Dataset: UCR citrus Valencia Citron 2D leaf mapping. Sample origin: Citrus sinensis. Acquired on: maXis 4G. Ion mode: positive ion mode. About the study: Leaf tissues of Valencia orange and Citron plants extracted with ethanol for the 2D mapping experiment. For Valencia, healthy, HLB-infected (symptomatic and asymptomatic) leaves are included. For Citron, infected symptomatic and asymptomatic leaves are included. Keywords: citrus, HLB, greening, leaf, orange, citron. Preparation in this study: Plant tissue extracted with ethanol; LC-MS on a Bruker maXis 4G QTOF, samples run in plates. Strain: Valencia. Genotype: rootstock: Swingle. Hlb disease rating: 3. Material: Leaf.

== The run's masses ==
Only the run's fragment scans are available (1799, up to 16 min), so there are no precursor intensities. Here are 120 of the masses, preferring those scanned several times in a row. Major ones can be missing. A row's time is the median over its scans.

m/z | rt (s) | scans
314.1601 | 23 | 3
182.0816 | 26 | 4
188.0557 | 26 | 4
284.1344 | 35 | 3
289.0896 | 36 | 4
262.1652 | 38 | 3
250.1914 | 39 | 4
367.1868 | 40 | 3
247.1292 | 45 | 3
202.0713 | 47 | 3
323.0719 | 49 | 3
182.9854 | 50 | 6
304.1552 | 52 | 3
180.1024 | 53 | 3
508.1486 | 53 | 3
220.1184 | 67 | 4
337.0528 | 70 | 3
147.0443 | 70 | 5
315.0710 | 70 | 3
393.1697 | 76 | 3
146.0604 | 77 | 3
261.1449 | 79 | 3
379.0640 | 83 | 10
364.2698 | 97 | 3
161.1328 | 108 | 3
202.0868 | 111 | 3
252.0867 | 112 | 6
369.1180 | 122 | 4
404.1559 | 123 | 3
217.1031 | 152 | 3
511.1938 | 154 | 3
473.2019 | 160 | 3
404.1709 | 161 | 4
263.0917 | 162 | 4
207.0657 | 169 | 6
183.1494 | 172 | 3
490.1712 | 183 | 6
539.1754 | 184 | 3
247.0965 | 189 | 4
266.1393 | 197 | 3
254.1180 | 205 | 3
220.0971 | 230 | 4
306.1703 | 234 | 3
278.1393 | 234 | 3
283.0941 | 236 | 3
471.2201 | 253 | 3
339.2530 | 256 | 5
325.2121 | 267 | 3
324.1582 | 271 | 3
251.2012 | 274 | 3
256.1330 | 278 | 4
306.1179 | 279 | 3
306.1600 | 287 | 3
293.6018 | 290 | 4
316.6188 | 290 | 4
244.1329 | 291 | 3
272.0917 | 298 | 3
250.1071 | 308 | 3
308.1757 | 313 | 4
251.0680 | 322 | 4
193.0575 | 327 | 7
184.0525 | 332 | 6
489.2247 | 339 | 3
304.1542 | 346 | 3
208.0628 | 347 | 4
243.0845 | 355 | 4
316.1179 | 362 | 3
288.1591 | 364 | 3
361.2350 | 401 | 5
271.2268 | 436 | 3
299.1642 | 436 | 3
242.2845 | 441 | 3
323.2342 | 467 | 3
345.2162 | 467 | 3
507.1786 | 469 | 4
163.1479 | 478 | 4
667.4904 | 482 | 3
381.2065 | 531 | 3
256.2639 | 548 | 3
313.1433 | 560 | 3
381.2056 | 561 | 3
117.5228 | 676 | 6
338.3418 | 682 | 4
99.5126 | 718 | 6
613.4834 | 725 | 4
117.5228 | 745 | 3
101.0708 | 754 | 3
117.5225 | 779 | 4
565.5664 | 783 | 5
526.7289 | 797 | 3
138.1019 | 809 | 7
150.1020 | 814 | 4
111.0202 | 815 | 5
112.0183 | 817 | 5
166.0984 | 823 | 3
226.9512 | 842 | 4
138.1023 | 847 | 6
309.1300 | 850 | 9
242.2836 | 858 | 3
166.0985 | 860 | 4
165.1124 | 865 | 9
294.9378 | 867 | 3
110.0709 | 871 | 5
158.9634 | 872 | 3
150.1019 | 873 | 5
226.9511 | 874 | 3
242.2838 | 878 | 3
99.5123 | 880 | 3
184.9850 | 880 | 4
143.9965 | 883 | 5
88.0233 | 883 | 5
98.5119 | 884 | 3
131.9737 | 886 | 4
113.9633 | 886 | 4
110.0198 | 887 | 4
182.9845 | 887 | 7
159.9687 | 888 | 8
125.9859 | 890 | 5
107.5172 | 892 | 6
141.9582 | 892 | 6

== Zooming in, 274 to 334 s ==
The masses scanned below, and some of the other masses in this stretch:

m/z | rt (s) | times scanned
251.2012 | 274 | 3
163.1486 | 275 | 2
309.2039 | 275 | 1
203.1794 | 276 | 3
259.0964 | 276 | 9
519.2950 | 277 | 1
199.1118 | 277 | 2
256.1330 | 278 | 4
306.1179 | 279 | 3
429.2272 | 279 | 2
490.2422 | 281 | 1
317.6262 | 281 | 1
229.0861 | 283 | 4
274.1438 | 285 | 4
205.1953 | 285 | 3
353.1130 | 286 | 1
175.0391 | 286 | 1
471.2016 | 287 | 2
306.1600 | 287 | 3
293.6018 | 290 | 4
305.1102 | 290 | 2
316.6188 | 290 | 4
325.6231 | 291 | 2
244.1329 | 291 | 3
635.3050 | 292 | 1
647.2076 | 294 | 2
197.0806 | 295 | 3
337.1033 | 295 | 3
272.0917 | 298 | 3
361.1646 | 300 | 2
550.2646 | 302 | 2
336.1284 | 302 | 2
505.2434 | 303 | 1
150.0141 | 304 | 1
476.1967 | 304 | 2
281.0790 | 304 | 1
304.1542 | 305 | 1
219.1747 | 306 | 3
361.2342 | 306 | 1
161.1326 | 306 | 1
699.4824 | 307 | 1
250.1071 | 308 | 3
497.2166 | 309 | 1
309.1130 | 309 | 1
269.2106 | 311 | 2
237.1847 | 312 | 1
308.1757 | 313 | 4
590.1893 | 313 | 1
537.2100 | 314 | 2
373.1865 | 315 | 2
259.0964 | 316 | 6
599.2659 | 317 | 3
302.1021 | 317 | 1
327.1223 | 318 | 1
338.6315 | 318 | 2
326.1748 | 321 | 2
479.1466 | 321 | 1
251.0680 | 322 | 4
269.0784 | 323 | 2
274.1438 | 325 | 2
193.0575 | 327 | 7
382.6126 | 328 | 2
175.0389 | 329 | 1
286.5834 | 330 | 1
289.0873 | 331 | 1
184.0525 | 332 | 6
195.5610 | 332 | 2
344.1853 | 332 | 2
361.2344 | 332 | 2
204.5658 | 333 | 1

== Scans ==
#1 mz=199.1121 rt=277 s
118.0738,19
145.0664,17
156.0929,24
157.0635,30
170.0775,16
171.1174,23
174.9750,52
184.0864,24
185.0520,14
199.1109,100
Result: Ion formula probably C14H15O+. Much of the strong signal is not assigned to this ion.

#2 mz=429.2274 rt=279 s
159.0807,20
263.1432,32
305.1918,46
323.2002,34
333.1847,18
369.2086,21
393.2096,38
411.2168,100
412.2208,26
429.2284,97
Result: C25H33O6+; most likely C25H32O6 as [M+H]+. No structure assigned. (p = 0.76).
Peaks:
- 159.0807: C11H11O+
- 263.1432: C19H19O+
- 305.1918: C22H25O+
- 323.2002: C22H27O2+
- 333.1847: C23H25O2+
- 369.2086: C23H29O4+
- 393.2096: C25H29O4+
- 411.2168: C25H31O5+
- 429.2284: C25H33O6+ (precursor)

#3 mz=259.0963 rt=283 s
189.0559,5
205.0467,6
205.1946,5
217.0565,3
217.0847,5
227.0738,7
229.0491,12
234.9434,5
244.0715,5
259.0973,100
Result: Composition C15H15O4+; not identified further.

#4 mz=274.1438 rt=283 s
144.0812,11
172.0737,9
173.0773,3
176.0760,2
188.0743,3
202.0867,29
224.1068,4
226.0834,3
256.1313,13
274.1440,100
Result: C16H20NO3+; most likely C16H19NO3 as [M+H]+. No structure assigned. A better scan would help confirm this. (p = 0.78).
Peaks:
- 144.0812: C10H10N+
- 202.0867: C12H12NO2+
- 224.1068: C15H14NO+
- 256.1313: C16H18NO2+
- 274.1440: C16H20NO3+ (precursor)

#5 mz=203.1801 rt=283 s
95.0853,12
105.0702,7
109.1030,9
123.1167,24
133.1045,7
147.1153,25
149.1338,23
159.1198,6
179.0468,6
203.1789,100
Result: Composition C15H23+; not identified further.

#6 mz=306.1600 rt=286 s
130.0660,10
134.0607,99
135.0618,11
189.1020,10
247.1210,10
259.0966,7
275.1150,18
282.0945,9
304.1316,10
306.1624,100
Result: C19H20N3O+; most likely C19H19N3O as [M+H]+. No structure assigned. (p = 0.75).
Ranked candidates for C19H19N3O [M+H]+:
- Goshuyuamide I, CNc1ccccc1C(=O)N1CCc2c([nH]c3ccccc23)C1 (0.19)
- CN1c2ccccc2C(=O)N2CCC3c4ccccc4NC3C21 (0.16)
- Cc1cc(CNC(=O)c2ccc(C)c(N)c2)c2ccccc2n1 (in silico) (0.03)
- something else (0.62)
Peaks:
- 130.0660: C9H8N+
- 134.0607: C8H8NO+
- 189.1020: C11H13N2O+
- 247.1210: C17H15N2+
- 306.1624: C19H20N3O+ (precursor)

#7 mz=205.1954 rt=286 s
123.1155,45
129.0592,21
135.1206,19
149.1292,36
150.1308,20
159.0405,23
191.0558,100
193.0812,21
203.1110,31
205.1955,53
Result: Composition C15H25+; not identified further. A better scan would help confirm this. Much of the strong signal is not assigned to this ion.

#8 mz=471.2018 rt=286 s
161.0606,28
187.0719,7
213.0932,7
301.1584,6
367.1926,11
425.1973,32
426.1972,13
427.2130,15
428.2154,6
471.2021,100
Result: [M+H]+ of C26H30O8; best candidate, uncertain: Limonin, CC1(C)OC2CC(=O)OCC23C1CC(=O)C1(C)C3CCC2(C)C(c3ccoc3)OC(=O)C3OC321.

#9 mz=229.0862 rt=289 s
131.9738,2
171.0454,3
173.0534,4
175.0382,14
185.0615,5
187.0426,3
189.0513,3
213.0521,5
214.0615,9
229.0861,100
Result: No confident match or formula.

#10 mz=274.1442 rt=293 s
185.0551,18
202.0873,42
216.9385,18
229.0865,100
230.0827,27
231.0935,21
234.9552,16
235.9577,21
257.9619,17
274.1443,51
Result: Ion formula probably C16H20NO3+.

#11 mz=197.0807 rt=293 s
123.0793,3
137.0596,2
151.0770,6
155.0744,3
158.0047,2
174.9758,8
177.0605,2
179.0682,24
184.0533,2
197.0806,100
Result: Composition C10H13O4+; not identified further.

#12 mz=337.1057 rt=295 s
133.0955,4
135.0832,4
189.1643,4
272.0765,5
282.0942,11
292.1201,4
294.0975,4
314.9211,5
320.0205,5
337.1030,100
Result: Ion formula probably C18H18NaO5+. This ion alone may not settle the call.

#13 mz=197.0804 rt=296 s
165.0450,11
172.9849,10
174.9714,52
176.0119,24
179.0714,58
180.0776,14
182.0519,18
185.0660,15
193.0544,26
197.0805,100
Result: Ion formula probably C10H13O4+. Much of the strong signal is not assigned to this ion.

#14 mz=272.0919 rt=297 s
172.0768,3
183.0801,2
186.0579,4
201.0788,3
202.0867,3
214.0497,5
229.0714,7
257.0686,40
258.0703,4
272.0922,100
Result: C15H14NO4+; most likely C15H13NO4 as [M+H]+. No structure assigned. (p = 0.82).
Peaks:
- 172.0768: C11H10NO+
- 183.0801: C13H11O+
- 202.0867: C12H12NO2+
- 214.0497: C12H8NO3+
- 272.0922: C15H14NO4+ (precursor)

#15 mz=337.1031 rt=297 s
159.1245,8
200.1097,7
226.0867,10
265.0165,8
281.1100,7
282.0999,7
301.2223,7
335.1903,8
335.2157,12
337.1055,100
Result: Ion formula probably C18H18NaO5+. This ion alone may not settle the call.

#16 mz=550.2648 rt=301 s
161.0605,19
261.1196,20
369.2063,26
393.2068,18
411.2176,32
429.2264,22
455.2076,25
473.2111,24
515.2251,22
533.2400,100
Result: Ion formula probably C28H40NO10+. A better scan would help confirm this. (p = 0.82).
Peaks:
- 161.0605: C10H9O2+
- 369.2063: C23H29O4+
- 393.2068: C25H29O4+
- 411.2176: C25H31O5+
- 429.2264: C25H33O6+
- 455.2076: C26H31O7+
- 515.2251: C28H35O9+
- 533.2400: C28H37O10+

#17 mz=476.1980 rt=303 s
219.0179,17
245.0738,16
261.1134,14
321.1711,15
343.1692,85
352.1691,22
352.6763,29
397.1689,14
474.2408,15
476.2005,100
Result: Unassigned.

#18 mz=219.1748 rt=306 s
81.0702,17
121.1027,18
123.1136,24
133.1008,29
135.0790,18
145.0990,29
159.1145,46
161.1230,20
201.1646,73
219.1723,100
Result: Composition C15H23O+; not identified further.

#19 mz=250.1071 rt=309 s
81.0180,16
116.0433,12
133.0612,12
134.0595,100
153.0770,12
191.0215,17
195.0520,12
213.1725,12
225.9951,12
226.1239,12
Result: Tentative formulas, best first: C13H16NO4+ 0.82. Top candidate: [M+H]+ of C13H15NO4.

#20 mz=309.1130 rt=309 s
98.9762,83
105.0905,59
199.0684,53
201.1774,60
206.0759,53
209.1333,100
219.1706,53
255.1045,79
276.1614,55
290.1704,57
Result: Low-mass fragments fit 105.0905 C5H13O2+.

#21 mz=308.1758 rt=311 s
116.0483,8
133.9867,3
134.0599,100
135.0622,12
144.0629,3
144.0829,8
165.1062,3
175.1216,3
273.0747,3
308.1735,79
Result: C19H22N3O+; most likely C19H21N3O as [M+H]+. No structure assigned. A better scan would help confirm this. (p = 0.85).
Ranked candidates for C19H21N3O [M+H]+:
- Evodiamide, CNc1ccccc1C(=O)N(C)CCc1c[nH]c2ccccc12 (0.16)
- something else (0.84)
Peaks:
- 116.0483: C8H6N+
- 134.0599: C8H8NO+
- 308.1735: C19H22N3O+ (precursor)

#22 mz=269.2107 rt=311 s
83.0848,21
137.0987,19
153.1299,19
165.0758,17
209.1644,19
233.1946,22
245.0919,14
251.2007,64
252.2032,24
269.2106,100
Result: Ion formula probably C16H29O3+.

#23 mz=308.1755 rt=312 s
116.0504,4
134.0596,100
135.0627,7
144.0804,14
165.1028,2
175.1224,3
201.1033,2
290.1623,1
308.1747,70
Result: Likely Evodiamide, CNc1ccccc1C(=O)N(C)CCc1c[nH]c2ccccc12 (C19H21N3O, [M+H]+). (p = 0.74).
Ranked candidates for C19H21N3O [M+H]+:
- Evodiamide, CNc1ccccc1C(=O)N(C)CCc1c[nH]c2ccccc12 (0.74)
- something else (0.26)
Peaks:
- 134.0596: C8H8NO+ (piece *C(=O)c1ccccc1NC)
- 144.0804: C10H10N+ (piece *CCc1c[nH]c2ccccc12)
- 308.1747: C19H22N3O+ (precursor)

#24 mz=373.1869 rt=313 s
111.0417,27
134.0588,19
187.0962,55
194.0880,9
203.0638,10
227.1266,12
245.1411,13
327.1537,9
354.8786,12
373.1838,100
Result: Composition C18H29O8+; not identified further. A better scan would help confirm this.

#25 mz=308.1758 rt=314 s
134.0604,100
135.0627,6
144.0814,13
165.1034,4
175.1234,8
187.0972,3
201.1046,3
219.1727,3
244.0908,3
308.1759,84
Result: Likely Evodiamide, CNc1ccccc1C(=O)N(C)CCc1c[nH]c2ccccc12 (C19H21N3O, [M+H]+). (p = 0.72).
Ranked candidates for C19H21N3O [M+H]+:
- Evodiamide, CNc1ccccc1C(=O)N(C)CCc1c[nH]c2ccccc12 (0.72)
- something else (0.28)
Peaks:
- 134.0604: C8H8NO+ (piece *C(=O)c1ccccc1NC)
- 144.0814: C10H10N+ (piece *CCc1c[nH]c2ccccc12)
- 165.1034: C9H13N2O+ (piece *N(C)C(=O)c1ccccc1NC)
- 175.1234: C11H15N2+ (piece *N(C)CCc1c[nH]c2ccccc12)
- 308.1759: C19H22N3O+ (precursor)

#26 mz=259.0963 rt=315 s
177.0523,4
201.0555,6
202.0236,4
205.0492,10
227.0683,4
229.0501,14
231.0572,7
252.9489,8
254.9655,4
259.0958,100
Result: Composition C15H15O4+; not identified further.

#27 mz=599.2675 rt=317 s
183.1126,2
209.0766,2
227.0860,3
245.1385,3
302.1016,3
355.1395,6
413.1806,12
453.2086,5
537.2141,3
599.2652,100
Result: Neutral losses: C6H10O4 to 453.2086.

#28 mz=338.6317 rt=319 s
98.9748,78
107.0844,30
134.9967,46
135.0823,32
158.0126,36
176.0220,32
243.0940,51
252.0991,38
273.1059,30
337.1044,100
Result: No annotation.

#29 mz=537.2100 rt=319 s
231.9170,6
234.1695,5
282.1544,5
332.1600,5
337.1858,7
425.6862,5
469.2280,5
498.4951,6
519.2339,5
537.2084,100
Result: Composition C30H33O9+; not identified further. A better scan would help confirm this.

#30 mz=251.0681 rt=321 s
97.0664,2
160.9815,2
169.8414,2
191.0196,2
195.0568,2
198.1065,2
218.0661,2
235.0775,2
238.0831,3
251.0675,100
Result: Composition C14H12NaO3+; not identified further. This ion alone may not settle the call.

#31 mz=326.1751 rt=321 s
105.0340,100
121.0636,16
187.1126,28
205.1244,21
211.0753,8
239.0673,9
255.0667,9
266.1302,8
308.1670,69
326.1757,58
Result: C20H24NO3+; most likely C20H23NO3 as [M+H]+. No structure assigned. (p = 0.87).
Peaks:
- 105.0340: C7H5O+
- 121.0636: C8H9O+
- 187.1126: C13H15O+
- 211.0753: C14H11O2+
- 308.1670: C20H22NO2+
- 326.1757: C20H24NO3+ (precursor)

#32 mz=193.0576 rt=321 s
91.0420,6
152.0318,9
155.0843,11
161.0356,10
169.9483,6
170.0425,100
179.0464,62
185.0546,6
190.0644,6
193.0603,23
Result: Probably not a sample metabolite as such: calcium adduct ion, CaC6H17O2S+. (p = 0.65)

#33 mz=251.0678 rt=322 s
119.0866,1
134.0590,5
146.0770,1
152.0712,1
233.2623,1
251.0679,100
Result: Composition C14H12NaO3+; not identified further. This ion alone may not settle the call.

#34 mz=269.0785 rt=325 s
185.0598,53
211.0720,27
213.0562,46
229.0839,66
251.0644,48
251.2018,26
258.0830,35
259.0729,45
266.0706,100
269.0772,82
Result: Ion formula probably C14H14NaO4+. A better scan would help confirm this. Much of the strong signal is not assigned to this ion.

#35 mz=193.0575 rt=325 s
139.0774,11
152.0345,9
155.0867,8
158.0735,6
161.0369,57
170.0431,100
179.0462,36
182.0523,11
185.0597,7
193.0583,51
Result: Probably not a sample metabolite as such: calcium adduct ion, CaC6H17O2S+. (p = 0.65)

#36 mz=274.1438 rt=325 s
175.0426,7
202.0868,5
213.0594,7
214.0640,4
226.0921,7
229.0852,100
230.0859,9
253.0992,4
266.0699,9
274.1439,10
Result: Composition C16H20NO3+; not identified further. A better scan would help confirm this. (p = 0.97).
Peaks:
- 202.0868: C12H12NO2+
- 229.0852: C14H13O3+
- 274.1439: C16H20NO3+ (precursor)

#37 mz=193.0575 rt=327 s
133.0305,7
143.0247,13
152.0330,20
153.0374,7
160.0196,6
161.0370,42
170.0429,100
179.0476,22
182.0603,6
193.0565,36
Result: Probably not a sample metabolite as such: calcium adduct ion, CaC6H17O2S+. (p = 0.59)

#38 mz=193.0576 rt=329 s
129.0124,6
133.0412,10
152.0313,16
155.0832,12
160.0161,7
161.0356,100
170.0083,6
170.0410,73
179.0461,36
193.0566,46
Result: Probably not a sample metabolite as such: calcium adduct ion, CaC6H17O2S+. (p = 0.65)

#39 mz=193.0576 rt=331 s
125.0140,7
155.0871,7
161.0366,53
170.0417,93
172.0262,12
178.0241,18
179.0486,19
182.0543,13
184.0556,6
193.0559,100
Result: Probably not a sample metabolite as such: calcium adduct ion, CaC6H17O2S+. (p = 0.59)

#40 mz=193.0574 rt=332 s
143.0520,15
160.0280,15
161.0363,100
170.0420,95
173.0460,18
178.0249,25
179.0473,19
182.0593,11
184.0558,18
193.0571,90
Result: Probably not a sample metabolite as such: calcium adduct ion, CaC6H17O2S+. (p = 0.59)

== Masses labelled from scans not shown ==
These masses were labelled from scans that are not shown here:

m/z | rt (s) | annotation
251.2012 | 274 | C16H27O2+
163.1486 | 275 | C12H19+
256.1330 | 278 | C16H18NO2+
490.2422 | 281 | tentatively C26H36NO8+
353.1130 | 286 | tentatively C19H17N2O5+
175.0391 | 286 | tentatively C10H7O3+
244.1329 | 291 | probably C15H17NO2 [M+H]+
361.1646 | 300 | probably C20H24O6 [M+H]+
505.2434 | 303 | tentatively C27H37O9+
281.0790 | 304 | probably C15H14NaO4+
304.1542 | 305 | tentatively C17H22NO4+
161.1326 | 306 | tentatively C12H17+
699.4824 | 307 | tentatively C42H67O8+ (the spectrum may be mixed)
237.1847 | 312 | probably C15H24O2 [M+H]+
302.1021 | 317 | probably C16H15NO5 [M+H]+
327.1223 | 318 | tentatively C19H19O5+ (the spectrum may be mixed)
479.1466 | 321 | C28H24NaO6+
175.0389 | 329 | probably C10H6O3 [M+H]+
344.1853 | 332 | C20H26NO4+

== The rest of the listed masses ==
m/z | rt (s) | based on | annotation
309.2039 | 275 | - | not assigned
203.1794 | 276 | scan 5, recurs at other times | probably C15H23+ (perhaps background, or a peak's tail)
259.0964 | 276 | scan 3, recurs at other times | probably C15H15O4+ (perhaps background, or a peak's tail)
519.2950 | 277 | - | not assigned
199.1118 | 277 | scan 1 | tentatively C14H15O+ (the spectrum may be mixed)
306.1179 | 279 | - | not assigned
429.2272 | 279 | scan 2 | probably C25H32O6 [M+H]+
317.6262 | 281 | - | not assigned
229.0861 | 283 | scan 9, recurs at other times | not assigned (perhaps background, or a peak's tail)
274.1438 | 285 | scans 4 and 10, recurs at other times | probably C16H19NO3 [M+H]+ (perhaps background, or a peak's tail)
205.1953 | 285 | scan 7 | probably C15H25+ (the spectrum may be mixed)
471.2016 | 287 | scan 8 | tentatively Limonin, C26H30O8 [M+H]+
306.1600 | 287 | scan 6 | probably C19H19N3O [M+H]+
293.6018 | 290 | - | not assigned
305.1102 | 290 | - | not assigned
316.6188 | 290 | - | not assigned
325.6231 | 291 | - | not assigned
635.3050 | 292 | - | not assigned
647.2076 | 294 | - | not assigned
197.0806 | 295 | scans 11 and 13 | probably C10H13O4+
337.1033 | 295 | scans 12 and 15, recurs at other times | tentatively C18H18NaO5+ (perhaps background, or a peak's tail)
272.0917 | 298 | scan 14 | probably C15H13NO4 [M+H]+
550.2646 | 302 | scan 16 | tentatively C28H40NO10+
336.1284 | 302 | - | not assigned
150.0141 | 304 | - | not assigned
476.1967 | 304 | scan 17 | not assigned
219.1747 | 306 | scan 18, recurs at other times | probably C15H23O+ (perhaps background, or a peak's tail)
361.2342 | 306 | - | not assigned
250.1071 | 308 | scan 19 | not assigned
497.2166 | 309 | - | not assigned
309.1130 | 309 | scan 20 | not assigned
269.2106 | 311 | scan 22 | tentatively C16H29O3+
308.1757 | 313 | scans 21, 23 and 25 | likely Evodiamide, C19H21N3O [M+H]+
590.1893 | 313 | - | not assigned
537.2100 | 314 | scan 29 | probably C30H33O9+
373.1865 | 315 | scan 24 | probably C18H29O8+
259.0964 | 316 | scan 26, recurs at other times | probably C15H15O4+ (perhaps background, or a peak's tail)
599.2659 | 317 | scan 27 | not assigned
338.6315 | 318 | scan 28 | not assigned
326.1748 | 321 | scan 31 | probably C20H23NO3 [M+H]+
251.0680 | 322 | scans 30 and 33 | probably C14H12NaO3+
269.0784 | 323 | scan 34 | tentatively C14H14NaO4+ (the spectrum may be mixed)
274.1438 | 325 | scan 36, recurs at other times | probably C16H20NO3+ (perhaps background, or a peak's tail)
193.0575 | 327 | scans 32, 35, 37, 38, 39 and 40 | probably a calcium adduct ion
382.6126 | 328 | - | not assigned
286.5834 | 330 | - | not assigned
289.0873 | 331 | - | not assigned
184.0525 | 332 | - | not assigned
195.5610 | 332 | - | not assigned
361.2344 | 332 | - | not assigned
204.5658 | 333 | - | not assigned